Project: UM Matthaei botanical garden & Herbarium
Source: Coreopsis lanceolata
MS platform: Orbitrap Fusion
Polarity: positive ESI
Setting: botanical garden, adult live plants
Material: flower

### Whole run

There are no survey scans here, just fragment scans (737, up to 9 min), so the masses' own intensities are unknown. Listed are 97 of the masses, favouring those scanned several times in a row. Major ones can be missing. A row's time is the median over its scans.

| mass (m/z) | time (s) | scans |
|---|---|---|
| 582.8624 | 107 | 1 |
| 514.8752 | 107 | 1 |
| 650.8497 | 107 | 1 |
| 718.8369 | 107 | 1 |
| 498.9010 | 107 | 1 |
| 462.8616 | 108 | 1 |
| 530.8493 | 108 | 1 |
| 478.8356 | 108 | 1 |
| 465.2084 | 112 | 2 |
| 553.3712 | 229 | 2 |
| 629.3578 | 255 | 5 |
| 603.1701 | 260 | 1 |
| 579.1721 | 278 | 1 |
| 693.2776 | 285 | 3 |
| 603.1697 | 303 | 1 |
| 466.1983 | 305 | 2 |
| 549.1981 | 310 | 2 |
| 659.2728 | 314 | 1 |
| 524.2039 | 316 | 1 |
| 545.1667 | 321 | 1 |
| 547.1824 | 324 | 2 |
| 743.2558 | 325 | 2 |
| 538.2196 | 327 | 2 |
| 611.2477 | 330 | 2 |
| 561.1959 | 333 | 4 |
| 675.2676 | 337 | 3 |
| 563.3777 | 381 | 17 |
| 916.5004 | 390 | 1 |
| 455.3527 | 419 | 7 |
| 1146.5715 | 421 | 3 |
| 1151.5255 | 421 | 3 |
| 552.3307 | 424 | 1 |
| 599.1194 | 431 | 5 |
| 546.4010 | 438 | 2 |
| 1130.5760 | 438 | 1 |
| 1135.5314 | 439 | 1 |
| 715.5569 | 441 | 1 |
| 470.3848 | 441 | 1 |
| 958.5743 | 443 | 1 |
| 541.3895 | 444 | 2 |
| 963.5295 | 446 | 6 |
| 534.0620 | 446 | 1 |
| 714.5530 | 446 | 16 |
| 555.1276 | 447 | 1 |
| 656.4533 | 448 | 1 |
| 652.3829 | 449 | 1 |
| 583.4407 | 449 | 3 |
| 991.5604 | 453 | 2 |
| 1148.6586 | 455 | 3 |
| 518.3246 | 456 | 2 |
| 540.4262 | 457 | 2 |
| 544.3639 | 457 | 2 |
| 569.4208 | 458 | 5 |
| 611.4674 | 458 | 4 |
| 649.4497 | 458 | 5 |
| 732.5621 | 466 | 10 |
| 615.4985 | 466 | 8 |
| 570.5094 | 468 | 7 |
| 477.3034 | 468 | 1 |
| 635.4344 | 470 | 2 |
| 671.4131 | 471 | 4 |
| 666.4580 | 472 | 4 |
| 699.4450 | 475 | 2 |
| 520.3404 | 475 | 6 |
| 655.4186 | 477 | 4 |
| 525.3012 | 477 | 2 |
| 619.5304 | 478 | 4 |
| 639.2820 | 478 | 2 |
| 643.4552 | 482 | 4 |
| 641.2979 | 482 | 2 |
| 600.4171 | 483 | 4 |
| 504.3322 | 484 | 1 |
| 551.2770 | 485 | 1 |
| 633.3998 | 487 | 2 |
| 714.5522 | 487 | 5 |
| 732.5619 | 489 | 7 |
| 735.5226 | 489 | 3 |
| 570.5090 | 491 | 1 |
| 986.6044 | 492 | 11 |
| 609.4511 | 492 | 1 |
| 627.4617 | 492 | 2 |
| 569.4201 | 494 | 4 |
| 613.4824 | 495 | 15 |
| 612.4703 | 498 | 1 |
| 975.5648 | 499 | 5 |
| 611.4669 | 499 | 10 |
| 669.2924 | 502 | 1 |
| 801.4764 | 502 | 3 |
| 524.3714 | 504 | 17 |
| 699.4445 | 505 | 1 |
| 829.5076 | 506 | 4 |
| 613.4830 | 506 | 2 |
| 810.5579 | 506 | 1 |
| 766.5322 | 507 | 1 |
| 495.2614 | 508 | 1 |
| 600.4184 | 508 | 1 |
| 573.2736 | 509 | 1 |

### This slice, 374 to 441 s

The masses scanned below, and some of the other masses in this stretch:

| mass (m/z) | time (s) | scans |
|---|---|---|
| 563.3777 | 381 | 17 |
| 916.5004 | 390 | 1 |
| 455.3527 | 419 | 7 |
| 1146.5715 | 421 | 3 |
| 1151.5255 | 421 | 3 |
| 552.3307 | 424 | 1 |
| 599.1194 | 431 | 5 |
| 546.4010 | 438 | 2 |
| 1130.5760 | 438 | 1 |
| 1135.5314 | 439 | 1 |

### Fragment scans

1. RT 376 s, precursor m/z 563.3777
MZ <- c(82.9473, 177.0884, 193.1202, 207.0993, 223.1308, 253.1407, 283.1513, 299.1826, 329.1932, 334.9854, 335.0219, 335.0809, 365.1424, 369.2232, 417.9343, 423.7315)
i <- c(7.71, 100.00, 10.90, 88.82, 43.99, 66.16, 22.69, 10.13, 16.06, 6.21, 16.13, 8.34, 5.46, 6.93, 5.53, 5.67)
Candidate ion formulas, none certain: C27H56NaO10+ 0.33.

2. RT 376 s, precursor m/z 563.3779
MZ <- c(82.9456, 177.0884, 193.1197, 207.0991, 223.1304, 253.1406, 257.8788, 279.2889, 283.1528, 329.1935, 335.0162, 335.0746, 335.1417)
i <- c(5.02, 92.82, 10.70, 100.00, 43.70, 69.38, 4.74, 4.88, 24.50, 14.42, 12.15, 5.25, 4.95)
Candidate ion formulas, none certain: C27H56NaO10+ 0.34.

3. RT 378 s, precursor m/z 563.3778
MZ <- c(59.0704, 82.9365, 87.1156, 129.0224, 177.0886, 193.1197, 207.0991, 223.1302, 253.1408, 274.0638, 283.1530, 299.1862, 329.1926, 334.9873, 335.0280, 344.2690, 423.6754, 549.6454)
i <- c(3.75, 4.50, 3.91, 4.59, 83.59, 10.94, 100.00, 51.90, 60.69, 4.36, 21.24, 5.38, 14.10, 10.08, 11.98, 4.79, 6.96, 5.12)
Candidate ion formulas, none certain: C27H56NaO10+ 0.10.

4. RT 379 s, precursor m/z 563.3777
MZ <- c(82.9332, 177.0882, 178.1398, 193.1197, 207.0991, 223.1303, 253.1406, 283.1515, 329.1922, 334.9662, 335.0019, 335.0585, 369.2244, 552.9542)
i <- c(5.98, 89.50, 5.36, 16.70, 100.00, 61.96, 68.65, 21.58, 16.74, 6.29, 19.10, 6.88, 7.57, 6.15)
Candidate ion formulas, none certain: C27H56NaO10+ 0.13.

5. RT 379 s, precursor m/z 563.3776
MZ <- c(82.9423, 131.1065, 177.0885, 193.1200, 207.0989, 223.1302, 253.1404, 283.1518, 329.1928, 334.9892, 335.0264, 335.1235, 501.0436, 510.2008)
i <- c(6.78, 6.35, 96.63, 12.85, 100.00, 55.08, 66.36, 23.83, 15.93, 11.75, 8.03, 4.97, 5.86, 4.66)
Candidate ion formulas, none certain: C27H56NaO10+ 0.39.

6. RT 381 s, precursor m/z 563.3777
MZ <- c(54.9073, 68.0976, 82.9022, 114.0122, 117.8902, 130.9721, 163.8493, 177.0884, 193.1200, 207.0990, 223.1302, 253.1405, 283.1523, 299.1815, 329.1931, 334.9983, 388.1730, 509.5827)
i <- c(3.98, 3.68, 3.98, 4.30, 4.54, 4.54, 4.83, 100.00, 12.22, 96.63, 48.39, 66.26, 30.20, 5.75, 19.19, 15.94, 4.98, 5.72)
Candidate ion formulas, none certain: C27H56NaO10+ 0.10.

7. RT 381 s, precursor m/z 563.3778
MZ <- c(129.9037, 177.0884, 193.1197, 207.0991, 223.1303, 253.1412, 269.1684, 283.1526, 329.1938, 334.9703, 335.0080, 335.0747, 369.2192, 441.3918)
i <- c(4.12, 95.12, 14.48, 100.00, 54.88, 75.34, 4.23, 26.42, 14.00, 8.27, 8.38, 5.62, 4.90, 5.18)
Candidate ion formulas, none certain: C27H56NaO10+ 0.13.

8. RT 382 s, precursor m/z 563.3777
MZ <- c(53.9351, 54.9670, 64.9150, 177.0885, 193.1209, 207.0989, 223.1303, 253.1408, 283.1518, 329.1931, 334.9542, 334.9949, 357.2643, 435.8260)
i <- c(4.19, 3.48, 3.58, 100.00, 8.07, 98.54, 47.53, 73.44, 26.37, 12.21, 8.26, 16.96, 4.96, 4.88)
Candidate ion formulas, none certain: C27H56NaO10+ 0.34.

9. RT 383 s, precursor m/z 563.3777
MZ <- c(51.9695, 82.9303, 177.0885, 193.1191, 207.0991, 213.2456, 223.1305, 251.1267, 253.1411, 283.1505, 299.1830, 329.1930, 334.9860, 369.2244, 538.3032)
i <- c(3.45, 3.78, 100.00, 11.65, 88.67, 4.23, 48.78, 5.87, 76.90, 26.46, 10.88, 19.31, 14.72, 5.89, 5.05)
Candidate ion formulas, none certain: C27H56NaO10+ 0.12.

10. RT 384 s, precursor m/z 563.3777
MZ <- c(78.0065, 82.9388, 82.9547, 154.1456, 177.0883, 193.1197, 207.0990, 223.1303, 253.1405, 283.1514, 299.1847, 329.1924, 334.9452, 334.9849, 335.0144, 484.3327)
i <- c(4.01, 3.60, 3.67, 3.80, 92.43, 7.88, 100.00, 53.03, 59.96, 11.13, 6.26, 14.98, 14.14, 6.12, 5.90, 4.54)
Candidate ion formulas, none certain: C27H56NaO10+ 0.12.

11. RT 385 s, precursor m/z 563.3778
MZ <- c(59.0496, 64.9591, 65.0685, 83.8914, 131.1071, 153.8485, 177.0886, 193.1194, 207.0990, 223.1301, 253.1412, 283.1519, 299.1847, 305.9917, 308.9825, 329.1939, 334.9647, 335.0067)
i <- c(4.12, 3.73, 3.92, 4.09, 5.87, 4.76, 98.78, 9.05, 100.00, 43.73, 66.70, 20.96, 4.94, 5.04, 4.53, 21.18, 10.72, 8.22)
Candidate ion formulas, none certain: C27H56NaO10+ 0.30. Small ions: 131.1071 C7H15O2+.

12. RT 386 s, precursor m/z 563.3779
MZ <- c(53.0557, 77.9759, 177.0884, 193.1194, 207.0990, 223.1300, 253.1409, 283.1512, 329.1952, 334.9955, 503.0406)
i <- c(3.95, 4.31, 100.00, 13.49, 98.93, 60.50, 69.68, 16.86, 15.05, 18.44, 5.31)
Candidate ion formulas, none certain: C27H56NaO10+ 0.26.

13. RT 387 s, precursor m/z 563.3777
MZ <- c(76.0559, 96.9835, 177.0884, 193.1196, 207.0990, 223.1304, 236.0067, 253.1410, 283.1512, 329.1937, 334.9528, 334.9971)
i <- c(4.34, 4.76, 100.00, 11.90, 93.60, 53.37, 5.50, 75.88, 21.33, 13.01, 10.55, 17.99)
Candidate ion formulas, none certain: C27H56NaO10+ 0.13.

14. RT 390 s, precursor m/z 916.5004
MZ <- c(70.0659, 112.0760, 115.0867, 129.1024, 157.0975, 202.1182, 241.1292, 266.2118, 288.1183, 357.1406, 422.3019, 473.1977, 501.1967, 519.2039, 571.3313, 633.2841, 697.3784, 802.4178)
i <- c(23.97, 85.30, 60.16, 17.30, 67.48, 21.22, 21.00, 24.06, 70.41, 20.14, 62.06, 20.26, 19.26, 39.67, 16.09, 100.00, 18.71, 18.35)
Small ions: 157.0975 C7H13N2O2+, 129.1024 C6H13N2O+, 115.0867 C5H11N2O+, 112.0760 C6H10NO+, 70.0659 C4H8N+. Possible markers: 70.0659 (proline immonium).

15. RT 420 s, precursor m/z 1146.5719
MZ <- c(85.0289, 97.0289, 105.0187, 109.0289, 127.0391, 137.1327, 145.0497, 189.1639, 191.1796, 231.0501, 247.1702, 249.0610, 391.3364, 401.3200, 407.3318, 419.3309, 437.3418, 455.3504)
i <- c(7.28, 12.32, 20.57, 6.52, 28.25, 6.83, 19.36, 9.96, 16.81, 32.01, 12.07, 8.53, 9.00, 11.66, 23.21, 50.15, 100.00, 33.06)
Likely formula C55H84O24 ([M+NH4]+, ion C55H88NO24+). Confidence 0.82. Class: Prenol lipids.
Peak formulas, by exact mass: 455.3504 C30H47O3+; 437.3418 C30H45O2+; 419.3309 C30H43O+; 407.3318 C29H43O+; 401.3200 C30H41+; 391.3364 C29H43+; 249.0610 C9H13O8+; 247.1702 C16H23O2+; 231.0501 C9H11O7+; 191.1796 C14H23+; 189.1639 C14H21+; 145.0497 C6H9O4+; 137.1327 C10H17+; 127.0391 C6H7O3+; 109.0289 C6H5O2+; 105.0187 C3H5O4+; 97.0289 C5H5O2+; 85.0289 C4H5O2+

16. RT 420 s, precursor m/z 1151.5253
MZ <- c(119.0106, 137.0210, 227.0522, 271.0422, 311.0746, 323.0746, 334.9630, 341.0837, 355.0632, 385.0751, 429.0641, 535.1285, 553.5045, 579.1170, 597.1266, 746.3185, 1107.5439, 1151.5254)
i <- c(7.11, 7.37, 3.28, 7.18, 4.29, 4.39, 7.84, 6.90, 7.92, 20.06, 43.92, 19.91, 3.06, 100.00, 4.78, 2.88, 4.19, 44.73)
Appears at about the same time as scan 15, and the two masses fit one molecule, C55H84O24, as [M+NH4]+ there and [M+Na]+ here. That would make the ion C55H84NaO24+.

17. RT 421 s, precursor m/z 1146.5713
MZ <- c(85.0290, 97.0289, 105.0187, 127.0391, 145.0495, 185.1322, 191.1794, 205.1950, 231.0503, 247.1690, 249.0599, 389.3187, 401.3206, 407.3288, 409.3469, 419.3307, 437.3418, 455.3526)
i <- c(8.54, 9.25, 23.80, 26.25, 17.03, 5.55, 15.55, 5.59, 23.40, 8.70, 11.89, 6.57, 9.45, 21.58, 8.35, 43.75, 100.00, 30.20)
Likely formula C55H84O24 ([M+NH4]+, ion C55H88NO24+). Confidence 0.81.
Peak formulas, by exact mass: 455.3526 C30H47O3+; 437.3418 C30H45O2+; 419.3307 C30H43O+; 409.3469 C29H45O+; 401.3206 C30H41+; 389.3187 C29H41+; 249.0599 C9H13O8+; 247.1690 C16H23O2+; 231.0503 C9H11O7+; 205.1950 C15H25+; 191.1794 C14H23+; 185.1322 C14H17+; 145.0495 C6H9O4+; 127.0391 C6H7O3+; 105.0187 C3H5O4+; 97.0289 C5H5O2+; 85.0290 C4H5O2+

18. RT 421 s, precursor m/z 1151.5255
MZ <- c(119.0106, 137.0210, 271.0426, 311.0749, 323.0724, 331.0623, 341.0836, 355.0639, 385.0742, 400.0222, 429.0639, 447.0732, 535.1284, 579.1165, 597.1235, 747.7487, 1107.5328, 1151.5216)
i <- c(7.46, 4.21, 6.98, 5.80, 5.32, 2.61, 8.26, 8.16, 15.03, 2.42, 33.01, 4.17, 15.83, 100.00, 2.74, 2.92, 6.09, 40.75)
Comes out with scan 15, and the two masses fit one molecule, C55H84O24, as [M+NH4]+ there and [M+Na]+ here. The ion is then C55H84NaO24+.

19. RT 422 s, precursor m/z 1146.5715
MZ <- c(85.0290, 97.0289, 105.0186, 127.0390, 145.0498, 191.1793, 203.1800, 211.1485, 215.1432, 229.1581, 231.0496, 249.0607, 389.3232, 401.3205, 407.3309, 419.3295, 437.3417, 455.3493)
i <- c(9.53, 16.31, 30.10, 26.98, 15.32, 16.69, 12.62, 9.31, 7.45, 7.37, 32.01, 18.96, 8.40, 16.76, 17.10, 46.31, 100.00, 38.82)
Likely formula C55H84O24 ([M+NH4]+, ion C55H88NO24+). Confidence 0.80. Class: Prenol lipids.
Peak formulas, by exact mass: 437.3417 C30H45O2+; 419.3295 C30H43O+; 407.3309 C29H43O+; 401.3205 C30H41+; 249.0607 C9H13O8+; 231.0496 C9H11O7+; 229.1581 C16H21O+; 215.1432 C15H19O+; 211.1485 C16H19+; 203.1800 C15H23+; 191.1793 C14H23+; 145.0498 C6H9O4+; 127.0390 C6H7O3+; 105.0186 C3H5O4+; 97.0289 C5H5O2+; 85.0290 C4H5O2+

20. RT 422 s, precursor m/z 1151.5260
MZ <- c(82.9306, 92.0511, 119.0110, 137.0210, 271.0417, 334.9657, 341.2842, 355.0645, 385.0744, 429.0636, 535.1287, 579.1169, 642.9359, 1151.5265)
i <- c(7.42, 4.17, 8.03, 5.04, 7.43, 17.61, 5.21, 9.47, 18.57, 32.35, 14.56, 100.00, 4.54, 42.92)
Elutes with scan 15, and together they fit one molecule, C55H84O24, as [M+NH4]+ there and [M+Na]+ here. The ion is then C55H84NaO24+.

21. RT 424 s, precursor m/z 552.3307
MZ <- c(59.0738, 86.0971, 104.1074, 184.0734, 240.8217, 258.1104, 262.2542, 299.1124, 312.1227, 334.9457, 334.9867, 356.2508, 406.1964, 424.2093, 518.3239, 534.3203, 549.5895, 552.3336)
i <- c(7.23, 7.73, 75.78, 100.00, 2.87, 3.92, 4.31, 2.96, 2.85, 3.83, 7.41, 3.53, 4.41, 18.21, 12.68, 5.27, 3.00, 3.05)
Tentatively the lipid LPC 18:2;O2 (C26H50NO9P, [M+H]+). Confidence 0.90.
Peak formulas, by exact mass: 552.3336 precursor; 534.3203 C26H49NO8P+ loss of H2O; 424.2093 C18H35NO8P+; 262.2542 C18H32N+; 184.0734 C5H15NO4P+; 104.1074 C5H14NO+; 86.0971 C5H12N+

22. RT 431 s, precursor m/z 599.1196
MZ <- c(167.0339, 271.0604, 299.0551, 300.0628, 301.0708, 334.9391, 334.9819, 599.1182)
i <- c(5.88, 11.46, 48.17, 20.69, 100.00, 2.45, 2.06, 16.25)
Candidate ion formulas, none certain: C32H23O12+ 0.49.

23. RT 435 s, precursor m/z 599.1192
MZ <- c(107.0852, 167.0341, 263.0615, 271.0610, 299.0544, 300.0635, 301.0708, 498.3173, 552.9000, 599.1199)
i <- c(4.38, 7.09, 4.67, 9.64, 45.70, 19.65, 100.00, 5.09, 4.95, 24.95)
Candidate ion formulas, none certain: C32H23O12+ 0.48; C18H32O20P+ 0.10.

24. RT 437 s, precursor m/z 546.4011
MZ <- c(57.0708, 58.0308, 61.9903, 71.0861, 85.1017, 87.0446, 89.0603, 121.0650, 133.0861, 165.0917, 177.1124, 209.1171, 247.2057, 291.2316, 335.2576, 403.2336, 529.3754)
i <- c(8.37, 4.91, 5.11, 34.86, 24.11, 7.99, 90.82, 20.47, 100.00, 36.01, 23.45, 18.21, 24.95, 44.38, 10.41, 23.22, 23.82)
[M+NH4]+ of C29H52O8; a weak lead is CCCCCCCCCc1ccc(OCCOCCOCCOCCOCCOCCOCCO)cc1 or something close to it. Confidence 0.52. Class: Benzene and substituted derivatives.
Possible structures for C29H52O8 [M+NH4]+ (probability): CCCCCCCCCc1ccc(OCCOCCOCCOCCOCCOCCOCCO)cc1 0.22; CCCCCCC(C)(C)c1ccc(OCCOCCOCCOCCOCCOCCOCCO)cc1 0.18; something else 0.60
Peak formulas, by exact mass: 529.3754 C29H53O8+ loss of NH3; 403.2336 C20H35O8+; 291.2316 C19H31O2+; 247.2057 C17H27O+; 209.1171 C12H17O3+; 165.0917 C10H13O2+; 121.0650 C8H9O+; 87.0446 C4H7O2+; 85.1017 C6H13+; 71.0861 C5H11+; 57.0708 C4H9+

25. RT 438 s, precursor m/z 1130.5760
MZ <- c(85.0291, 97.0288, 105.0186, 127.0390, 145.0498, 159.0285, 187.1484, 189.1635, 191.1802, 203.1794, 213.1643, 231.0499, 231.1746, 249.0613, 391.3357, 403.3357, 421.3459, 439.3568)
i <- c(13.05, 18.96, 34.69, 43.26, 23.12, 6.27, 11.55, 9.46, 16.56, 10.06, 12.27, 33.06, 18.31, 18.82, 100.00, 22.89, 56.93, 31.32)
Likely formula C55H84O23 ([M+NH4]+, ion C55H88NO23+). Confidence 0.91.
Peak formulas, by exact mass: 439.3568 C30H47O2+; 421.3459 C30H45O+; 403.3357 C30H43+; 391.3357 C29H43+; 249.0613 C9H13O8+; 231.1746 C16H23O+; 231.0499 C9H11O7+; 213.1643 C16H21+; 203.1794 C15H23+; 191.1802 C14H23+; 189.1635 C14H21+; 187.1484 C14H19+; 159.0285 C6H7O5+; 145.0498 C6H9O4+; 127.0390 C6H7O3+; 105.0186 C3H5O4+; 97.0288 C5H5O2+; 85.0291 C4H5O2+

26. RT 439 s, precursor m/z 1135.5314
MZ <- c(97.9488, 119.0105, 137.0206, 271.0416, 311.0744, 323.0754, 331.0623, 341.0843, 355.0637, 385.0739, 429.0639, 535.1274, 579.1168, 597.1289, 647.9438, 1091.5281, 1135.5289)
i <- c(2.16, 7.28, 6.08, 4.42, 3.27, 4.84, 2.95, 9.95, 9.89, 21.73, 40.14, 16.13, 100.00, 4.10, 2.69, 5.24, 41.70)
Appears at about the same time as scan 25, and the two masses fit one molecule, C55H84O23, as [M+NH4]+ there and [M+Na]+ here. So this ion is probably C55H84NaO23+.

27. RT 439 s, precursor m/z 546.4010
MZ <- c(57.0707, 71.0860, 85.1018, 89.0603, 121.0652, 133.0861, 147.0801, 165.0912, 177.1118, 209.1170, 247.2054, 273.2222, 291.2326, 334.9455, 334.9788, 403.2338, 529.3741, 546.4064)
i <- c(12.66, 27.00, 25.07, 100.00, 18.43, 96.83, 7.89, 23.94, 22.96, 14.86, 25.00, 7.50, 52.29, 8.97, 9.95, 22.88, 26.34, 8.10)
[M+NH4]+ of C29H52O8; a weak lead is CCCCCCCCCc1ccc(OCCOCCOCCOCCOCCOCCOCCO)cc1 or something close to it. Confidence 0.52. Class: Benzene and substituted derivatives.
Possible structures for C29H52O8 [M+NH4]+ (probability): CCCCCCCCCc1ccc(OCCOCCOCCOCCOCCOCCOCCO)cc1 0.21; CCCCCCC(C)(C)c1ccc(OCCOCCOCCOCCOCCOCCOCCO)cc1 0.18; something else 0.61
Peak formulas, by exact mass: 546.4064 precursor; 529.3741 C29H53O8+ loss of NH3; 403.2338 C20H35O8+; 291.2326 C19H31O2+; 273.2222 C19H29O+; 247.2054 C17H27O+; 209.1170 C12H17O3+; 165.0912 C10H13O2+; 147.0801 C10H11O+; 121.0652 C8H9O+; 85.1018 C6H13+; 71.0860 C5H11+; 57.0707 C4H9+

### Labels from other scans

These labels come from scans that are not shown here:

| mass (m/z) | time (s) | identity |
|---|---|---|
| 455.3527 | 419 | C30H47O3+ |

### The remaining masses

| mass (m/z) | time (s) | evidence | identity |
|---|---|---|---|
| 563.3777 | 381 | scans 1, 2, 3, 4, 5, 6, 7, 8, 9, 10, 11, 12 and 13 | unknown |
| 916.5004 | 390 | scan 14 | unknown |
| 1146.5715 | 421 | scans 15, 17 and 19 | probably C55H84O24 [M+NH4]+ |
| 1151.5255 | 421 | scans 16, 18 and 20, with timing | probably [M+Na]+ of the molecule that gives 1146.5715 (C55H84O24) |
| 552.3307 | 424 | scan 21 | tentatively LPC 18:2;O2, C26H50NO9P [M+H]+ |
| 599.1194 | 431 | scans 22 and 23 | unknown |
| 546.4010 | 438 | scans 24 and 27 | tentatively CCCCCCCCCc1ccc(OCCOCCOCCOCCOCCOCCOCCO)cc1 or an isomer, C29H52O8 [M+NH4]+, usually a lab contaminant |
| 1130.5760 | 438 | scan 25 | probably C55H84O23 [M+NH4]+ |
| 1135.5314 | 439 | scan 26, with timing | probably [M+Na]+ of the molecule that gives 1130.5760 (C55H84O23) |

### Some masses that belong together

- At 421 s, 2 masses probably come from one molecule, C55H84O24: 1146.5715 [M+NH4]+ and 1151.5255 [M+Na]+.
- At 438 s, 2 masses probably come from one molecule, C55H84O23: 1130.5760 [M+NH4]+ and 1135.5314 [M+Na]+.